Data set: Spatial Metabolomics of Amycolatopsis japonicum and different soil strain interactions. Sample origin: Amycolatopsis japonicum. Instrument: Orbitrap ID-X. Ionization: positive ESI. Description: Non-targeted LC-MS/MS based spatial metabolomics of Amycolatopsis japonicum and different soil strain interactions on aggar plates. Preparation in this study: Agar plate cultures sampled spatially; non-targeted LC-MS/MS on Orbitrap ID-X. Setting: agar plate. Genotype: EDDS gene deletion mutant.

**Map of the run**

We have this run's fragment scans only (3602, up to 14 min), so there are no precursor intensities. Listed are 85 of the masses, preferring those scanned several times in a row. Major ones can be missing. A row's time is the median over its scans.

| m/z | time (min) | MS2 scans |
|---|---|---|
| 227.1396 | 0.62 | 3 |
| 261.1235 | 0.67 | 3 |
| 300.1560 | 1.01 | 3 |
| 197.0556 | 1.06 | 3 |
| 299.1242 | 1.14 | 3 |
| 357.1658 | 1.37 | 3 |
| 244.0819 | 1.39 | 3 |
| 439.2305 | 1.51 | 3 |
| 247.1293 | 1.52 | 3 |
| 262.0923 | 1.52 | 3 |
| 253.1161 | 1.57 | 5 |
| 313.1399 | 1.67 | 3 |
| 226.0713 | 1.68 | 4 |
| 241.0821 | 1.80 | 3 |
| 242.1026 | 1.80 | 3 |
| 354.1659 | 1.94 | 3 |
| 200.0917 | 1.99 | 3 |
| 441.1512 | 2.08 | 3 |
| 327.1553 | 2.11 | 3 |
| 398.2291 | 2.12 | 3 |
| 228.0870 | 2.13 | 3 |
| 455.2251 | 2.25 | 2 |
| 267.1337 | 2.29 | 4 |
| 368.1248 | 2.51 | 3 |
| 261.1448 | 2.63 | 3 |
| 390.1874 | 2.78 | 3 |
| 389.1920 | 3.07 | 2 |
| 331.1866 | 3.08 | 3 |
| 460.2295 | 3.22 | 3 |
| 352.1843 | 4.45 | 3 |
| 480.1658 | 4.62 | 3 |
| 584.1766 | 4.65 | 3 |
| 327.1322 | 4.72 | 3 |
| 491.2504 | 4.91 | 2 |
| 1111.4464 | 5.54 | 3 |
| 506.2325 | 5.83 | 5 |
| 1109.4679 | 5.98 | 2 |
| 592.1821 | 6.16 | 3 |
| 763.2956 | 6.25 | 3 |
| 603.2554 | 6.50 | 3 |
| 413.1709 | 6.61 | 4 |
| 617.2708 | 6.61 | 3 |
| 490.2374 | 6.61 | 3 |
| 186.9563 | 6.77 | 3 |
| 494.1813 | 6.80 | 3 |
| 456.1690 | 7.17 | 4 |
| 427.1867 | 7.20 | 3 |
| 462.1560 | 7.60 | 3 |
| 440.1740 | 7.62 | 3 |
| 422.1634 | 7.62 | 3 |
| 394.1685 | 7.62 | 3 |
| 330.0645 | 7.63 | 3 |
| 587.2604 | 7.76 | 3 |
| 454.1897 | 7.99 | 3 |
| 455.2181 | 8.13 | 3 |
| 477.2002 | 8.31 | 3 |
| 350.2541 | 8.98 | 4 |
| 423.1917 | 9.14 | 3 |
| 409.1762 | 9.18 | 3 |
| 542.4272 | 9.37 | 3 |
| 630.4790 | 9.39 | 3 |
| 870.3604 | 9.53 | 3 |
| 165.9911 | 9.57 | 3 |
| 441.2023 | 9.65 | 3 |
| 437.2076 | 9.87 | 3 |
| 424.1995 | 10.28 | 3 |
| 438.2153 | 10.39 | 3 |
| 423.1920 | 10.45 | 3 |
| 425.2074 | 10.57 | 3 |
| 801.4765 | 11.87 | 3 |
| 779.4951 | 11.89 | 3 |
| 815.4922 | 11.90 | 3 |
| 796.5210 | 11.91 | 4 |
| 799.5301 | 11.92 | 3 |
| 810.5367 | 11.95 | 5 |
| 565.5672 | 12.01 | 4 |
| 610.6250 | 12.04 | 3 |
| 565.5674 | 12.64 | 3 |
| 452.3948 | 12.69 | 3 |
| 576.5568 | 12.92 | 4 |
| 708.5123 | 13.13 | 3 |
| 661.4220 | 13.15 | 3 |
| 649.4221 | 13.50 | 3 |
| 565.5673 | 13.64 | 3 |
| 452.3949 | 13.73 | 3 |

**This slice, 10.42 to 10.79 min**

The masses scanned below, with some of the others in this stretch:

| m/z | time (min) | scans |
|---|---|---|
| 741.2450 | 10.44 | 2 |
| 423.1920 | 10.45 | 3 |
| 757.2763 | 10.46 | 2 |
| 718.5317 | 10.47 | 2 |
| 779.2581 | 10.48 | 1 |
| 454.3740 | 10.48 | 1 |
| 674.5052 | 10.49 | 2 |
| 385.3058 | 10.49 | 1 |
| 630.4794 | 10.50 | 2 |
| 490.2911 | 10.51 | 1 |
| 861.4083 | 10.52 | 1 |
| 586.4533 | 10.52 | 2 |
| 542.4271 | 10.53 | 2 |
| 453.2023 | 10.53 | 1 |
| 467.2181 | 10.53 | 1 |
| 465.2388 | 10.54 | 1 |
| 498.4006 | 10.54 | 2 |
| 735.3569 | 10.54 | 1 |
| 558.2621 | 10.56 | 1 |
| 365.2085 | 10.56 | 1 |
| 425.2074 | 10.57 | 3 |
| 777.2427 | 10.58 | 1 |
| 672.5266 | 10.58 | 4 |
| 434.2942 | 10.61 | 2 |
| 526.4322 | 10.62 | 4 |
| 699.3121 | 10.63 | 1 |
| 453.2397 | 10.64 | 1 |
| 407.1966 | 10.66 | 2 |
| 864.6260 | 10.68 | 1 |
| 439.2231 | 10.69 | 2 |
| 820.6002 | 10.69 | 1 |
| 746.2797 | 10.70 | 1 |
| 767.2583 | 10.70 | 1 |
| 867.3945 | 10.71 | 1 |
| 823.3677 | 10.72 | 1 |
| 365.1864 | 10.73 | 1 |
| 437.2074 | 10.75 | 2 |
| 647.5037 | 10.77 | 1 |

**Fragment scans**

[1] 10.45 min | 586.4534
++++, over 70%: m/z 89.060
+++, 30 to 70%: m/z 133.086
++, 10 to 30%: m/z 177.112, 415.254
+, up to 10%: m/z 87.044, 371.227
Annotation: Likely formula C29H60O10 ([M+NH4]+, ion C29H64NO10+). Confidence 0.97. Likely class: Organooxygen compounds.
Structure candidates for C29H60O10 [M+NH4]+, most likely first: CCCCCCCCCCCOCCOCCOCCOCCOCCOCCOCCOCCOCCO 17%; CCCCCCCCCC(C)OCCOCCOCCOCCOCCOCCOCCOCCOCCO (in silico) 5%; not listed 78%
Annotated peaks: 87.044 = C4H7O2+; 89.060 = C4H9O2+; 133.086 = C6H13O3+; 177.112 = C8H17O4+; 371.227 = C16H35O9+; 415.254 = C18H39O10+ loss of C11H25N

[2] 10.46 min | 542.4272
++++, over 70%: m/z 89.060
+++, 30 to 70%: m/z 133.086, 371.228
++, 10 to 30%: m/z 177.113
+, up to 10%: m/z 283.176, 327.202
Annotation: Likely formula C27H56O9 ([M+NH4]+, ion C27H60NO9+). Confidence 0.99.
Structure candidates for C27H56O9 [M+NH4]+, most likely first: CCCCCCCCCCCOCCOCCOCCOCCOCCOCCOCCOCCO 18%; CCCCCCCCCC(C)OCCOCCOCCOCCOCCOCCOCCOCCO (in silico) 10%; CCCCCCCCC(CC)OCCOCCOCCOCCOCCOCCOCCOCCO (in silico) 4%; not listed 68%
Annotated peaks: 89.060 = C4H9O2+; 133.086 = C6H13O3+; 177.113 = C8H17O4+; 283.176 = C12H27O7+; 327.202 = C14H31O8+; 371.228 = C16H35O9+ loss of C11H25N

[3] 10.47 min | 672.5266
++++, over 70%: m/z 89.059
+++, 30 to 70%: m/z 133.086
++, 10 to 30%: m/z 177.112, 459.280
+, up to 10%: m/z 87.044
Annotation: Likely formula C34H70O11 ([M+NH4]+, ion C34H74NO11+). Confidence 0.93.
Structure candidates for C34H70O11 [M+NH4]+, most likely first: CCCCCCCCCCCCCCOCCOCCOCCOCCOCCOCCOCCOCCOCCOCCO 28%; CCCCCCCCCCCCC(C)OCCOCCOCCOCCOCCOCCOCCOCCOCCOCCO (in silico) 5%; not listed 67%
Annotated peaks: 87.044 = C4H7O2+; 89.059 = C4H9O2+; 133.086 = C6H13O3+; 177.112 = C8H17O4+; 459.280 = C20H43O11+

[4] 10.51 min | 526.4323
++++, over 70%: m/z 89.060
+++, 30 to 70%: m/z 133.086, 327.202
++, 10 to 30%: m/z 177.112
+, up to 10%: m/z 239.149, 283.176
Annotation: Likely formula C27H56O8 ([M+NH4]+, ion C27H60NO8+). Confidence 0.99. Likely class: Organooxygen compounds.
Structure candidates for C27H56O8 [M+NH4]+, most likely first: CCCCCCCCCCCCCOCCOCCOCCOCCOCCOCCOCCO 19%; CCCCCCCCCCCC(C)OCCOCCOCCOCCOCCOCCOCCO (in silico) 10%; not listed 71%
Annotated peaks: 239.149 = C10H23O6+; 283.176 = C12H27O7+; 327.202 = C14H31O8+ loss of C13H29N

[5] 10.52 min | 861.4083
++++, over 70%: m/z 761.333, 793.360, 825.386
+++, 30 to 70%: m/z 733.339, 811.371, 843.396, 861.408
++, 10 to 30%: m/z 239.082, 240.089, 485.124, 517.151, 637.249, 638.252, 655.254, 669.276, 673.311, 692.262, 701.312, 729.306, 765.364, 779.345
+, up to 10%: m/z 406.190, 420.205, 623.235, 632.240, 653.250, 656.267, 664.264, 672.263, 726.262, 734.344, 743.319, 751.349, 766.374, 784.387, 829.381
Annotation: Losses from the precursor: H2O to 843.396, 2 H2O to 825.386.

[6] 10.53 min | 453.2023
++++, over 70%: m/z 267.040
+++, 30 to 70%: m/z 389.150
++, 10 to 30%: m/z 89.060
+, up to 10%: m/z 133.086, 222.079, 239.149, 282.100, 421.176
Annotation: Best ion formula, uncertain: C25H29N2O6+. Confidence 0.83.
Annotated peaks: 389.150 = C23H21N2O4+; 421.176 = C24H25N2O5+ loss of CH4O

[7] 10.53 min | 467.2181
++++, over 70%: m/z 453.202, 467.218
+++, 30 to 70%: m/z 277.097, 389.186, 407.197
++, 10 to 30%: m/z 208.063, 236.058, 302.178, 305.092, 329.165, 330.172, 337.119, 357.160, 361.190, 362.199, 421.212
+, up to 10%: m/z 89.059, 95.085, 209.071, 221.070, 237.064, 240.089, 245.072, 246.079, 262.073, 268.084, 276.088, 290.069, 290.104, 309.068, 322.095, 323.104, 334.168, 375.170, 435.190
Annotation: Formula C26H30N2O6 ([M+H]+), rings plus double bonds: 13. No structure assigned.
Annotated peaks: 95.085 = C7H11+; 208.063 = C13H8N2O+•; 209.071 = C13H9N2O+; 221.070 = C14H9N2O+; 236.058 = C14H8N2O2+•; 245.072 = C16H9N2O+; 277.097 = C17H13N2O2+ loss of C9H18O4; 302.178 = C21H22N2+•; 305.092 = C18H13N2O3+ loss of C8H18O3; 329.165 = C22H21N2O+ loss of C4H10O5; 330.172 = C22H22N2O+•; 337.119 = C19H17N2O4+ loss of C7H14O2; 357.160 = C23H21N2O2+; 361.190 = C23H25N2O2+ loss of C3H6O4; 362.199 = C23H26N2O2+•; 375.170 = C23H23N2O3+ loss of C3H8O3; 389.186 = C24H25N2O3+ loss of C2H6O3; 407.197 = C24H27N2O4+ loss of C2H4O2; 421.212 = C25H29N2O4+ loss of CH2O2; 435.190 = C25H27N2O5+ loss of CH4O; 453.202 = C25H29N2O6+ loss of CH2; 467.218 = C26H31N2O6+ precursor

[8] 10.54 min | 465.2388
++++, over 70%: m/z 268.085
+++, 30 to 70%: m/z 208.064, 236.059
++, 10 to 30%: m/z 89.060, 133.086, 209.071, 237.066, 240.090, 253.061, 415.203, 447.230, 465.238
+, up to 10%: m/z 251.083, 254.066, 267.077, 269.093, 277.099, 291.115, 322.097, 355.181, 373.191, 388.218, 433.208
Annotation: Small ions: 133.086 C6H13O3+, 89.060 C4H9O2+.

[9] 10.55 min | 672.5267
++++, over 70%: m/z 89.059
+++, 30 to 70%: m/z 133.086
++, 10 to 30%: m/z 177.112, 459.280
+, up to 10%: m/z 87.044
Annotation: Likely formula C34H70O11 ([M+NH4]+, ion C34H74NO11+). Confidence 0.93.
Structure candidates for C34H70O11 [M+NH4]+, most likely first: CCCCCCCCCCCCCCOCCOCCOCCOCCOCCOCCOCCOCCOCCOCCO 28%; CCCCCCCCCCCCC(C)OCCOCCOCCOCCOCCOCCOCCOCCOCCOCCO (in silico) 5%; not listed 67%
Annotated peaks: 87.044 = C4H7O2+; 89.059 = C4H9O2+; 133.086 = C6H13O3+; 177.112 = C8H17O4+; 459.280 = C20H43O11+

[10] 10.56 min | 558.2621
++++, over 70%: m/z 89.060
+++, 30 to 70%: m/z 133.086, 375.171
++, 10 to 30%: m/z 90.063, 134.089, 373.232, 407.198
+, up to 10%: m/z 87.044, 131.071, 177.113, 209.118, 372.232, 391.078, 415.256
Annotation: Small ions: 133.086 C6H13O3+, 89.060 C4H9O2+, 87.044 C4H7O2+.

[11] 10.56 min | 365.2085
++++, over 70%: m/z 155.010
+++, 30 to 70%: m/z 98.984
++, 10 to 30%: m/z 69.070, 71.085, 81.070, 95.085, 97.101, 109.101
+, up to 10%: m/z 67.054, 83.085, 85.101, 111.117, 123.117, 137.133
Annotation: Best ion formula, uncertain: C17H34O6P+. Confidence 0.61.
Annotated peaks: 67.054 = C5H7+; 69.070 = C5H9+; 71.085 = C5H11+; 81.070 = C6H9+; 83.085 = C6H11+; 85.101 = C6H13+; 95.085 = C7H11+; 97.101 = C7H13+; 98.984 = H4O4P+; 109.101 = C8H13+; 111.117 = C8H15+; 123.117 = C9H15+; 137.133 = C10H17+; 155.010 = C3H8O5P+

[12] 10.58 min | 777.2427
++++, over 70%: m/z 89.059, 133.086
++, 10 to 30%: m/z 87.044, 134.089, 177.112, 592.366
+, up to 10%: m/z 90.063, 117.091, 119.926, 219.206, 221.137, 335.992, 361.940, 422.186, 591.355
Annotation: Small ions: 133.086 C6H13O3+, 89.059 C4H9O2+, 87.044 C4H7O2+.

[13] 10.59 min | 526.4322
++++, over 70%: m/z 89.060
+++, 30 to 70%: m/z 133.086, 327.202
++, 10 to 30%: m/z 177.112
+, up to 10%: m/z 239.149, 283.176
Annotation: Likely formula C27H56O8 ([M+NH4]+, ion C27H60NO8+). Confidence 0.99.
Structure candidates for C27H56O8 [M+NH4]+, most likely first: CCCCCCCCCCCCCOCCOCCOCCOCCOCCOCCOCCO 19%; CCCCCCCCCCCC(C)OCCOCCOCCOCCOCCOCCOCCO (in silico) 10%; not listed 71%
Annotated peaks: 239.149 = C10H23O6+; 283.176 = C12H27O7+; 327.202 = C14H31O8+ loss of C13H29N

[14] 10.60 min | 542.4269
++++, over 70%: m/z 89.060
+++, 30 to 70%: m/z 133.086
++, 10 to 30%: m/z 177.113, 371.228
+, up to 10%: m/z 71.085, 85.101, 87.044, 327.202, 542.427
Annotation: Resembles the [M+NH4]+ spectrum of Polidocanol (CCCCCCCCCCCCOCCOCCOCCOCCOCCOCCOCCOCCOCCO, m/z 600.4681); the precursor differs by -C3H6O. Formula C27H56O9, [M+NH4]+. The scaffold is a hypothesis.
Annotated peaks: 71.085 = C5H11+; 85.101 = C6H13+; 87.044 = C4H7O2+; 89.060 = C4H9O2+; 133.086 = C6H13O3+; 177.113 = C8H17O4+; 327.202 = C14H31O8+; 371.228 = C16H35O9+ loss of C11H25N; 542.427 = C27H60NO9+ precursor

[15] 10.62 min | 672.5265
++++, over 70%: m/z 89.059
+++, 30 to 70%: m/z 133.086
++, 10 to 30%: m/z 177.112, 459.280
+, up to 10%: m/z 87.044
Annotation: Likely formula C34H70O11 ([M+NH4]+, ion C34H74NO11+). Confidence 0.93.
Structure candidates for C34H70O11 [M+NH4]+, most likely first: CCCCCCCCCCCCCCOCCOCCOCCOCCOCCOCCOCCOCCOCCOCCO 28%; CCCCCCCCCCCCC(C)OCCOCCOCCOCCOCCOCCOCCOCCOCCOCCO (in silico) 5%; not listed 67%
Annotated peaks: 87.044 = C4H7O2+; 89.059 = C4H9O2+; 133.086 = C6H13O3+; 177.112 = C8H17O4+; 459.280 = C20H43O11+

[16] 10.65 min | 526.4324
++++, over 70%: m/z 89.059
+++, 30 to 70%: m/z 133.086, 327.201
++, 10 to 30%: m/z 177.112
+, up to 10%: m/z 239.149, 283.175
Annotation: Likely formula C27H56O8 ([M+NH4]+, ion C27H60NO8+). Confidence 0.99.
Structure candidates for C27H56O8 [M+NH4]+, most likely first: CCCCCCCCCCCCCOCCOCCOCCOCCOCCOCCOCCO 19%; CCCCCCCCCCCC(C)OCCOCCOCCOCCOCCOCCOCCO (in silico) 10%; not listed 71%
Annotated peaks: 239.149 = C10H23O6+; 283.175 = C12H27O7+; 327.201 = C14H31O8+ loss of C13H29N

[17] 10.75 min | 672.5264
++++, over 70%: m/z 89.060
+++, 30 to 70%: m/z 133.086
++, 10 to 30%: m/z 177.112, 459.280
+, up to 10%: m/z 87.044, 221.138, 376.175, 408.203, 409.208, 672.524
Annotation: Likely formula C34H70O11 ([M+NH4]+, ion C34H74NO11+). Confidence 0.93. Likely class: Organooxygen compounds.
Structure candidates for C34H70O11 [M+NH4]+, most likely first: CCCCCCCCCCCCCCOCCOCCOCCOCCOCCOCCOCCOCCOCCOCCO 28%; CCCCCCCCCCCCC(C)OCCOCCOCCOCCOCCOCCOCCOCCOCCOCCO (in silico) 5%; not listed 67%
Annotated peaks: 87.044 = C4H7O2+; 89.060 = C4H9O2+; 133.086 = C6H13O3+; 177.112 = C8H17O4+; 221.138 = C10H21O5+; 459.280 = C20H43O11+; 672.524 = C34H74NO11+ precursor

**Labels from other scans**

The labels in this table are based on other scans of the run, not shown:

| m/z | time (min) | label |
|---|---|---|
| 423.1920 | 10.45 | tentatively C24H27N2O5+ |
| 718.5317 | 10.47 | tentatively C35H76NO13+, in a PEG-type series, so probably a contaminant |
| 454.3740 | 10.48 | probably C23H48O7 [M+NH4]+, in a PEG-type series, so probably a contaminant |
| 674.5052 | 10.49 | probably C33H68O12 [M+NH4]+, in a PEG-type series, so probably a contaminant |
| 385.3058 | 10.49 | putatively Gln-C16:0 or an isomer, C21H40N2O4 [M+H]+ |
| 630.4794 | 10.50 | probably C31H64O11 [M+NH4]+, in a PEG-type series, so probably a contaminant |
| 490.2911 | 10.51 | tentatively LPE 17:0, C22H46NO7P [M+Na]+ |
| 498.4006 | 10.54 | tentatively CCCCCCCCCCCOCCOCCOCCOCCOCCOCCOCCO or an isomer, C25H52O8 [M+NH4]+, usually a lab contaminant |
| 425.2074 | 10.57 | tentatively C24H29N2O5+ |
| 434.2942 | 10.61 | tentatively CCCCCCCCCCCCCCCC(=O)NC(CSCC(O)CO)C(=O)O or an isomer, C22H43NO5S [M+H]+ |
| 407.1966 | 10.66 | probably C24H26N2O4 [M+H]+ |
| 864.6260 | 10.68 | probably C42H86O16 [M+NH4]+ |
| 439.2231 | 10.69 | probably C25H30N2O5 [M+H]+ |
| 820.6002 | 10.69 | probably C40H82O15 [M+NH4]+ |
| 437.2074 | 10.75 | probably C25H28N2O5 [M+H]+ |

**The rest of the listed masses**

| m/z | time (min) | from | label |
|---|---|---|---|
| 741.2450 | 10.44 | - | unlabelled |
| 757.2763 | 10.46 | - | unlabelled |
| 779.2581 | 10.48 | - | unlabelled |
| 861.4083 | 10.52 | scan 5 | unlabelled |
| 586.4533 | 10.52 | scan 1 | probably C29H60O10 [M+NH4]+, in a PEG-type series, so probably a contaminant |
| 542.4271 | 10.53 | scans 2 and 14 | probably C27H56O9 [M+NH4]+, in a PEG-type series, so probably a contaminant |
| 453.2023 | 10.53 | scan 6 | tentatively C25H29N2O6+ |
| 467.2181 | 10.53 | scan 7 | probably C26H30N2O6 [M+H]+ |
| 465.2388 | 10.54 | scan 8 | unlabelled |
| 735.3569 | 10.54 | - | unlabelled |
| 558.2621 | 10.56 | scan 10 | unlabelled |
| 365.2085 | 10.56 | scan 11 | tentatively C17H34O6P+ |
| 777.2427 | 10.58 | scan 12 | unlabelled |
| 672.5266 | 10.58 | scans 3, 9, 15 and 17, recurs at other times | probably C34H70O11 [M+NH4]+ (perhaps background, or a peak's tail) |
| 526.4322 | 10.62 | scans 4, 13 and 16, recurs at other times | probably C27H56O8 [M+NH4]+ (perhaps background, or a peak's tail) |
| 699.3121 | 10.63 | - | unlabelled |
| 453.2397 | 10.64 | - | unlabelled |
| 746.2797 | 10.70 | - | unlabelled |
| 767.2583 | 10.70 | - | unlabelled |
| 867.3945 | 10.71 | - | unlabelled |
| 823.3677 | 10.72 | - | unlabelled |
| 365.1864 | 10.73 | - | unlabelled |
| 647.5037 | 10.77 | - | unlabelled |